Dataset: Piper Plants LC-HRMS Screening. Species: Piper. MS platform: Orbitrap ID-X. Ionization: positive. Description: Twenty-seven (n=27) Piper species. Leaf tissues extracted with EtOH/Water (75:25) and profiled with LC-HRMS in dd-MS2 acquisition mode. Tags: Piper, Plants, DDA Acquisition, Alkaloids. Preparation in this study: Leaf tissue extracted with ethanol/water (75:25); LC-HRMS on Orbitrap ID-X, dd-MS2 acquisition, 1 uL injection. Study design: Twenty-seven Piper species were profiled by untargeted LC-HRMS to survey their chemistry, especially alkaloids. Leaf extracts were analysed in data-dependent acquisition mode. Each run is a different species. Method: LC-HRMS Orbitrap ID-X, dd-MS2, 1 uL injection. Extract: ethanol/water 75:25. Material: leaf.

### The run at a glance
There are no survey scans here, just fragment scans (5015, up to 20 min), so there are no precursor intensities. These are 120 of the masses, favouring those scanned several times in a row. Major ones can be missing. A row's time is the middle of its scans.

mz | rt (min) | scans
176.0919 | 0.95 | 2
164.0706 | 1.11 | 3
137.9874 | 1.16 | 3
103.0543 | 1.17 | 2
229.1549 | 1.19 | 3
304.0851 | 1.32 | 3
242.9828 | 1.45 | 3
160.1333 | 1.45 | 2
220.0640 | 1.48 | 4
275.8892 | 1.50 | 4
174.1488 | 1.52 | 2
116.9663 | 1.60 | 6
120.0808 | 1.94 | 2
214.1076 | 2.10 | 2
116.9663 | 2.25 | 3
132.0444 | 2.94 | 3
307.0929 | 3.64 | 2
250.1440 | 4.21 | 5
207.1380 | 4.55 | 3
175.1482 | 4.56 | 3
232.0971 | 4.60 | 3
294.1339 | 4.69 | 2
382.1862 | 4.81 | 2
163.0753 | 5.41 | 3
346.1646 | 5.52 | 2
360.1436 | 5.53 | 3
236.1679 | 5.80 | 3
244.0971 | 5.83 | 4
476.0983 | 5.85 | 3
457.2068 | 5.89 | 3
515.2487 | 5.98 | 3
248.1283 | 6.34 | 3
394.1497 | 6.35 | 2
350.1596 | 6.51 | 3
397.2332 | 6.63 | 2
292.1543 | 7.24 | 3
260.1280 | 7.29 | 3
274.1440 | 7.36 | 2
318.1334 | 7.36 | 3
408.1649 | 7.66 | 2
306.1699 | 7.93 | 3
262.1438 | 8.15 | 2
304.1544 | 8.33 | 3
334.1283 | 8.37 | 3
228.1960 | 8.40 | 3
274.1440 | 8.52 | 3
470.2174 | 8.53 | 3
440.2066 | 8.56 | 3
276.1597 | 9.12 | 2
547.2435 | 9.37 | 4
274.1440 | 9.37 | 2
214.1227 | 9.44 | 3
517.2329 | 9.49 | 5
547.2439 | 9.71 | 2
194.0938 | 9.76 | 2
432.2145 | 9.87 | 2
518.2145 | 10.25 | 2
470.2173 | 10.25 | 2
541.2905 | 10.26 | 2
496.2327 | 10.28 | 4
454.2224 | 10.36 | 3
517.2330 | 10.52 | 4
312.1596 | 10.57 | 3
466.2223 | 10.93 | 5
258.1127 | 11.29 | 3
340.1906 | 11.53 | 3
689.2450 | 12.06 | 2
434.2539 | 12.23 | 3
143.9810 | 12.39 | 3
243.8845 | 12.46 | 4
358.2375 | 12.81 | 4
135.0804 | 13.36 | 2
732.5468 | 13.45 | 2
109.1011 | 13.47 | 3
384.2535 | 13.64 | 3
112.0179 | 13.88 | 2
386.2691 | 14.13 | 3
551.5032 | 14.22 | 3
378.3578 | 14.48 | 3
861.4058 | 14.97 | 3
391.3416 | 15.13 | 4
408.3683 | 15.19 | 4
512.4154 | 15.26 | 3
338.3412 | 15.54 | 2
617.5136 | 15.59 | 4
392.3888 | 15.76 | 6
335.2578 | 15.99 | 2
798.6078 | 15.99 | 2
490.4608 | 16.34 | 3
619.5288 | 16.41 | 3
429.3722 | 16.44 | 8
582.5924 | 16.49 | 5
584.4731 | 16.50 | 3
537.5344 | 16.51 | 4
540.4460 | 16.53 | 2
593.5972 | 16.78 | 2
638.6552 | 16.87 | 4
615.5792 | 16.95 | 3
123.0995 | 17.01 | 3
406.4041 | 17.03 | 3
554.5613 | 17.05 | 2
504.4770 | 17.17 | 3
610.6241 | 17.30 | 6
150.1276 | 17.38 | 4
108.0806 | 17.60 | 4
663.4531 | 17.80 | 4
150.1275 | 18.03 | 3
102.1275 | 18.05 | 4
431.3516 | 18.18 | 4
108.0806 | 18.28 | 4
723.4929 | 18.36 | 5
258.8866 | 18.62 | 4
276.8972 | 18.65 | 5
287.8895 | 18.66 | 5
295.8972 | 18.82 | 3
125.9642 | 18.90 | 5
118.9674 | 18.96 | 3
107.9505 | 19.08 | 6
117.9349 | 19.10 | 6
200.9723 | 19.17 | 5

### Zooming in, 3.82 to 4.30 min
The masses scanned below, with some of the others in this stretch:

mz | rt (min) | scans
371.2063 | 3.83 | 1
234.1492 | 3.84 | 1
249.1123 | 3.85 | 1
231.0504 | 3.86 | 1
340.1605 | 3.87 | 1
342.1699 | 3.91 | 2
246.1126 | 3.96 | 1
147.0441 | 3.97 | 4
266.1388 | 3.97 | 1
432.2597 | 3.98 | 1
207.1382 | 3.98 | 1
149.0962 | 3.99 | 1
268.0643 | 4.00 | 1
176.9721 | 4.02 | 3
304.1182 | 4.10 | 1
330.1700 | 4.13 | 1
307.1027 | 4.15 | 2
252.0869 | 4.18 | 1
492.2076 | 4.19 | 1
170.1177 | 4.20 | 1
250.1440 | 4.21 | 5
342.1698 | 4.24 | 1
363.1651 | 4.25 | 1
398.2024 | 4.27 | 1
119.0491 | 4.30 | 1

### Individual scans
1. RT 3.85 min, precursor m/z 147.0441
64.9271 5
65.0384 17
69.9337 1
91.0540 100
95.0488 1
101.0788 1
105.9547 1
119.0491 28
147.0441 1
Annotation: Ion formula C9H7O2+; adduct and structure open. May be an in-source fragment. (p = 1.00).
Peak assignments: m/z 65.0384 C5H5+ (loss of C4H2O2) | m/z 91.0540 C7H7+ (loss of C2O2) | m/z 119.0491 C8H7O+ (loss of CO) | m/z 147.0441 C9H7O2+ precursor

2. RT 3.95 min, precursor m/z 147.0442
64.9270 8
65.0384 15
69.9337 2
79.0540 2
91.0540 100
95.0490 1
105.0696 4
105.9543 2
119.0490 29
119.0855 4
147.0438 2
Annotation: Ion formula C9H7O2+; adduct and structure open. May be an in-source fragment. (p = 1.00).
Peak assignments: m/z 65.0384 C5H5+ (loss of C4H2O2) | m/z 91.0540 C7H7+ (loss of C2O2) | m/z 119.0490 C8H7O+ (loss of CO) | m/z 147.0438 C9H7O2+ precursor

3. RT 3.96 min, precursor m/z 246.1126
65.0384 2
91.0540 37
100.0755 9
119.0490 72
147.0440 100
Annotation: Ion formula C14H16NO3+; adduct and structure open. (p = 0.99).
Peak assignments: m/z 91.0540 C7H7+ | m/z 100.0755 C5H10NO+ | m/z 119.0490 C8H7O+ | m/z 147.0440 C9H7O2+ (loss of C5H9NO)

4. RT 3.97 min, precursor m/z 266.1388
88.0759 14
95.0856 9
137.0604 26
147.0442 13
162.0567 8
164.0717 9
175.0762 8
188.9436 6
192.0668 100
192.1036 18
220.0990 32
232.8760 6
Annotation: Best ion formula, uncertain: C14H20NO4+. This ion alone may not settle the call.

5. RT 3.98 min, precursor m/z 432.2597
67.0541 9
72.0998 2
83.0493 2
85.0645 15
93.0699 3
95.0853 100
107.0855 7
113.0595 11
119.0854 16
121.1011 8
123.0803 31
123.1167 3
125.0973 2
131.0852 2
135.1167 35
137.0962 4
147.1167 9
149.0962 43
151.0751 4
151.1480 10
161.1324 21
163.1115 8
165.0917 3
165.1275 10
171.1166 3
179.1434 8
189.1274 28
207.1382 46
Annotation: Likely formula C21H34O8 ([M+NH4]+, ion C21H38NO8+). (p = 0.91).
Peak assignments: m/z 67.0541 C5H7+ | m/z 85.0645 C5H9O+ | m/z 95.0853 C7H11+ | m/z 107.0855 C8H11+ | m/z 113.0595 C6H9O2+ | m/z 119.0854 C9H11+ | m/z 121.1011 C9H13+ | m/z 123.0803 C8H11O+ | m/z 135.1167 C10H15+ | m/z 137.0962 C9H13O+ | m/z 147.1167 C11H15+ | m/z 149.0962 C10H13O+ | m/z 151.1480 C11H19+ | m/z 161.1324 C12H17+ | m/z 163.1115 C11H15O+ | m/z 165.1275 C11H17O+ | m/z 179.1434 C12H19O+ | m/z 189.1274 C13H17O+ | m/z 207.1382 C13H19O2+

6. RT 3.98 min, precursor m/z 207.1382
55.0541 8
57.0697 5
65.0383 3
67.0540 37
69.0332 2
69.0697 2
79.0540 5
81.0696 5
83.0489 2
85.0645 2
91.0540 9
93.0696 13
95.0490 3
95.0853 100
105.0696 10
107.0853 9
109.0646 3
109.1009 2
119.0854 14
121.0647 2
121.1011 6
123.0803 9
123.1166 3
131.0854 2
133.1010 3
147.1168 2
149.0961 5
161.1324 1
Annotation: Ion formula C13H19O2+; adduct and structure open. A better scan would help confirm this. (p = 0.98).
Peak assignments: m/z 55.0541 C4H7+ | m/z 57.0697 C4H9+ | m/z 67.0540 C5H7+ | m/z 79.0540 C6H7+ | m/z 81.0696 C6H9+ | m/z 91.0540 C7H7+ | m/z 93.0696 C7H9+ | m/z 95.0853 C7H11+ | m/z 105.0696 C8H9+ | m/z 107.0853 C8H11+ | m/z 119.0854 C9H11+ (loss of C4H8O2) | m/z 121.1011 C9H13+ (loss of C4H6O2) | m/z 123.0803 C8H11O+ (loss of C5H8O) | m/z 149.0961 C10H13O+ (loss of C3H6O)

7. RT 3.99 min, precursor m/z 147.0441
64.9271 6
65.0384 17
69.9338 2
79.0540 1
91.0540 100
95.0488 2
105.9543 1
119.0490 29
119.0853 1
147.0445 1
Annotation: Ion formula C9H7O2+; adduct and structure open. (p = 1.00).
Peak assignments: m/z 65.0384 C5H5+ (loss of C4H2O2) | m/z 91.0540 C7H7+ (loss of C2O2) | m/z 119.0490 C8H7O+ (loss of CO) | m/z 147.0445 C9H7O2+ precursor

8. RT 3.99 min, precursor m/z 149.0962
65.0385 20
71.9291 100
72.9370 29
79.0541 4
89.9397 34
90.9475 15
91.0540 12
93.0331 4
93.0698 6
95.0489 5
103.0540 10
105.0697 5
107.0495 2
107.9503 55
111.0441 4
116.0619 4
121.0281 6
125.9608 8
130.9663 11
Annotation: Ion formula C10H13O+; adduct and structure open. Much of the strong signal is not assigned to this ion.

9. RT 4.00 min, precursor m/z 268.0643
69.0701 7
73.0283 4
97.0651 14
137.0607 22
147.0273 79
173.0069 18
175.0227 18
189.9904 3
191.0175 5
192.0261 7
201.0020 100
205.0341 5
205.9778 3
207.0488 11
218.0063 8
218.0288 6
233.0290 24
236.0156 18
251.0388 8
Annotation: Fragments with one fitting formula: 97.0651 C6H9O+, 69.0701 C5H9+.

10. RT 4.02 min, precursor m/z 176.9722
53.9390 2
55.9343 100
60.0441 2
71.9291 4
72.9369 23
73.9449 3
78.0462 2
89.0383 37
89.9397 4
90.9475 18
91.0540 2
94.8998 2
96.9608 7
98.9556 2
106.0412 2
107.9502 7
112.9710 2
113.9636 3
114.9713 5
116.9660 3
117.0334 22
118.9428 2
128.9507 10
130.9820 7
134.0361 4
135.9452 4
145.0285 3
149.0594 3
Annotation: Reads as inorganic or metal-containing ion. (p = 0.80)

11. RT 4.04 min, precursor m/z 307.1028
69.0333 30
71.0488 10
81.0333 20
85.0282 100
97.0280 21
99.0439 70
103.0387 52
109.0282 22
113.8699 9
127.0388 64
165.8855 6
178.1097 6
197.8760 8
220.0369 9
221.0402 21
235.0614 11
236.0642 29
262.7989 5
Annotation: Ion formula C12H19O9+; adduct and structure open. (p = 1.00).
Peak assignments: m/z 69.0333 C4H5O+ | m/z 71.0488 C4H7O+ | m/z 81.0333 C5H5O+ | m/z 85.0282 C4H5O2+ | m/z 97.0280 C5H5O2+ | m/z 99.0439 C5H7O2+ | m/z 103.0387 C4H7O3+ | m/z 109.0282 C6H5O2+ | m/z 127.0388 C6H7O3+

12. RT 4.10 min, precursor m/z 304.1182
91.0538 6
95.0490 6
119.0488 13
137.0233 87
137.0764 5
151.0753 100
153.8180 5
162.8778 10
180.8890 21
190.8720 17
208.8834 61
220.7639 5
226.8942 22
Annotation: Ion formula C16H18NO5+; adduct and structure open. (p = 0.96).
Peak assignments: m/z 91.0538 C7H7+ | m/z 95.0490 C6H7O+ | m/z 119.0488 C8H7O+ | m/z 137.0233 C7H5O3+ | m/z 151.0753 C9H11O2+

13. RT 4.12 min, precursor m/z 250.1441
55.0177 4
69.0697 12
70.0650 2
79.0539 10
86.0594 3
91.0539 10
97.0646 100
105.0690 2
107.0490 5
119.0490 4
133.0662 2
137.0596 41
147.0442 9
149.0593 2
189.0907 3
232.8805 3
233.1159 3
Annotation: Ion formula C14H20NO3+; adduct and structure open. (p = 1.00).
Peak assignments: m/z 55.0177 C3H3O+ | m/z 69.0697 C5H9+ | m/z 79.0539 C6H7+ | m/z 91.0539 C7H7+ | m/z 97.0646 C6H9O+ | m/z 107.0490 C7H7O+ | m/z 119.0490 C8H7O+ | m/z 137.0596 C8H9O2+ | m/z 147.0442 C9H7O2+

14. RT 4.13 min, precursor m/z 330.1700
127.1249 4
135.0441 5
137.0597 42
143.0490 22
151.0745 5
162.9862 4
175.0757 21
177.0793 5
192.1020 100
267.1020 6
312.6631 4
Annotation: [M+H]+, C19H23NO4, CN1CCc2cc(OC)c(O)cc2C1Cc1ccc(OC)c(O)c1, Reticuline [level 2].
Peak assignments: m/z 137.0597 C8H9O2+ | m/z 143.0490 C10H7O+ | m/z 151.0745 C9H11O2+ | m/z 175.0757 C11H11O2+ | m/z 192.1020 C11H14NO2+ | m/z 267.1020 C17H15O3+

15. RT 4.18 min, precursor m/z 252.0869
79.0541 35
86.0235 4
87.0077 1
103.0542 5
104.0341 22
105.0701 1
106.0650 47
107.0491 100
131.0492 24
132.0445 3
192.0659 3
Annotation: Likely formula C12H13NO5 ([M+H]+, ion C12H14NO5+). (p = 1.00).
Ranked candidates for C12H13NO5 [M+H]+: O=C(O)CC(=O)NC(CC(=O)O)c1ccccc1 (in silico) (0.22) | something else (0.78)
Peak assignments: m/z 79.0541 C6H7+ | m/z 86.0235 C3H4NO2+ | m/z 103.0542 C8H7+ | m/z 104.0341 C3H6NO3+ | m/z 106.0650 C7H8N+ | m/z 107.0491 C7H7O+ | m/z 131.0492 C9H7O+

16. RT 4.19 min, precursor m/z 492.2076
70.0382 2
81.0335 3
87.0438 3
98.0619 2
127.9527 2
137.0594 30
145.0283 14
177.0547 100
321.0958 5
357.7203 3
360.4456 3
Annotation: Likely formula C21H30O12 ([M+NH4]+, ion C21H34NO12+). (p = 0.98).
Ranked candidates for C21H30O12 [M+NH4]+: 6-Feruloylglucose 2,3,4-trihydroxy-3-methylbutylglycoside, COc1cc(C=CC(=O)OCC2OC(OCC(O)C(C)(O)CO)C(O)C(O)C2O)ccc1O (0.12) | something else (0.88)
Peak assignments: m/z 137.0594 C8H9O2+ | m/z 145.0283 C9H5O2+ | m/z 177.0547 C10H9O3+

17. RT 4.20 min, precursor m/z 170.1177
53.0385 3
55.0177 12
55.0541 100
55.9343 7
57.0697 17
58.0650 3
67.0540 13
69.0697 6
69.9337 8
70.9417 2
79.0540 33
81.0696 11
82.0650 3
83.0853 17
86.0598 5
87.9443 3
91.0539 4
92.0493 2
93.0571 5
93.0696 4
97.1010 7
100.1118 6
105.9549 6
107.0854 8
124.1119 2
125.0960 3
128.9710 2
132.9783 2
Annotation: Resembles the [M+H-H2O]+ spectrum of Azelaic acid (O=C(O)CCCCCCCC(=O)O, m/z 171.1016); the precursor differs by +HN -O. That gives C9H16NO2+. Most simply O replaced by NH (such as acid to amide), position undetermined. The formula is firmer than the structure.
Peak assignments: m/z 53.0385 C4H5+ | m/z 55.0177 C3H3O+ | m/z 55.0541 C4H7+ | m/z 58.0650 C3H8N+ | m/z 67.0540 C5H7+ | m/z 69.0697 C5H9+ | m/z 79.0540 C6H7+ (loss of C3H9NO2) | m/z 81.0696 C6H9+ (loss of C3H7NO2) | m/z 82.0650 C5H8N+ (loss of C4H8O2) | m/z 83.0853 C6H11+ (loss of C3H5NO2) | m/z 86.0598 C4H8NO+ (loss of C5H8O) | m/z 91.0539 C7H7+ | m/z 93.0696 C7H9+ (loss of C2H7NO2) | m/z 97.1010 C7H13+ (loss of C2H3NO2) | m/z 100.1118 C6H14N+ (loss of C3H2O2) | m/z 107.0854 C8H11+ (loss of CH5NO2) | m/z 124.1119 C8H14N+ (loss of CH2O2) | m/z 125.0960 C8H13O+ (loss of CH3NO)

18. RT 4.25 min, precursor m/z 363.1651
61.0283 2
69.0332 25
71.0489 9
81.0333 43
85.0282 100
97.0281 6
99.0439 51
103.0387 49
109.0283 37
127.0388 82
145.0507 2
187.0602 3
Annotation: Ion formula C16H27O9+; adduct and structure open. (p = 1.00).
Peak assignments: m/z 69.0332 C4H5O+ | m/z 71.0489 C4H7O+ | m/z 81.0333 C5H5O+ | m/z 85.0282 C4H5O2+ | m/z 97.0281 C5H5O2+ | m/z 99.0439 C5H7O2+ | m/z 103.0387 C4H7O3+ | m/z 109.0283 C6H5O2+ | m/z 127.0388 C6H7O3+

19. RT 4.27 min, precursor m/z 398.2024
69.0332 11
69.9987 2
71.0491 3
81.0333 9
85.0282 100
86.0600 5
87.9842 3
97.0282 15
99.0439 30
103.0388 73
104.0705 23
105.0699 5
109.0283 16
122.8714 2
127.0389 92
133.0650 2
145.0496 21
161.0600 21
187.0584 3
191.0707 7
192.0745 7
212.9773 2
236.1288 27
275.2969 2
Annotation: Ion formula C16H32NO10+; adduct and structure open. (p = 1.00).
Peak assignments: m/z 69.0332 C4H5O+ | m/z 81.0333 C5H5O+ | m/z 85.0282 C4H5O2+ | m/z 97.0282 C5H5O2+ | m/z 99.0439 C5H7O2+ | m/z 103.0388 C4H7O3+ | m/z 105.0699 C8H9+ | m/z 109.0283 C6H5O2+ | m/z 127.0389 C6H7O3+ | m/z 145.0496 C6H9O4+ | m/z 161.0600 C10H9O2+ | m/z 191.0707 C11H11O3+

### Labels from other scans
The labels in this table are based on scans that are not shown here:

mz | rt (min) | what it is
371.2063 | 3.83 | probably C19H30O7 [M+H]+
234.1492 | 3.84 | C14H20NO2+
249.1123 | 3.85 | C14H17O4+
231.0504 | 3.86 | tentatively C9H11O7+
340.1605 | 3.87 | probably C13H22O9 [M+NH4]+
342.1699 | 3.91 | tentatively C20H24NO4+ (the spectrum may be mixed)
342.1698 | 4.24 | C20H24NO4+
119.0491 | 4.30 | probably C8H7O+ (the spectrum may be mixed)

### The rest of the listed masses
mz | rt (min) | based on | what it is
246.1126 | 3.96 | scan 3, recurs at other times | C14H16NO3+ (perhaps background, or a peak's tail)
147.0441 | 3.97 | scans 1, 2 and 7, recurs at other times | C9H7O2+ (perhaps background, or a peak's tail)
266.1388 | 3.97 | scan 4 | tentatively C14H20NO4+
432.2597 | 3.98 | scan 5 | probably C21H34O8 [M+NH4]+
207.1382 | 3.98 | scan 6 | probably C13H19O2+
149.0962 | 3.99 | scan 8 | probably C10H13O+ (the spectrum may be mixed)
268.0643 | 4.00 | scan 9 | unlabelled
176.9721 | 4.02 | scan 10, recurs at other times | probably an inorganic or metal-containing ion (perhaps background, or a peak's tail)
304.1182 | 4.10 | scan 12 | C16H18NO5+
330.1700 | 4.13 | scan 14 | putatively Reticuline, C19H23NO4 [M+H]+
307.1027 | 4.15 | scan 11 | C12H19O9+
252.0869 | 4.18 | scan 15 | probably C12H13NO5 [M+H]+
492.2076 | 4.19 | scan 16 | probably C21H30O12 [M+NH4]+
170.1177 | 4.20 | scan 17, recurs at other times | C9H16NO2+ (perhaps background, or a peak's tail)
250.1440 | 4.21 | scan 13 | C14H20NO3+
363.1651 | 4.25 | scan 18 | C16H27O9+
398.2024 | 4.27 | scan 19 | C16H32NO10+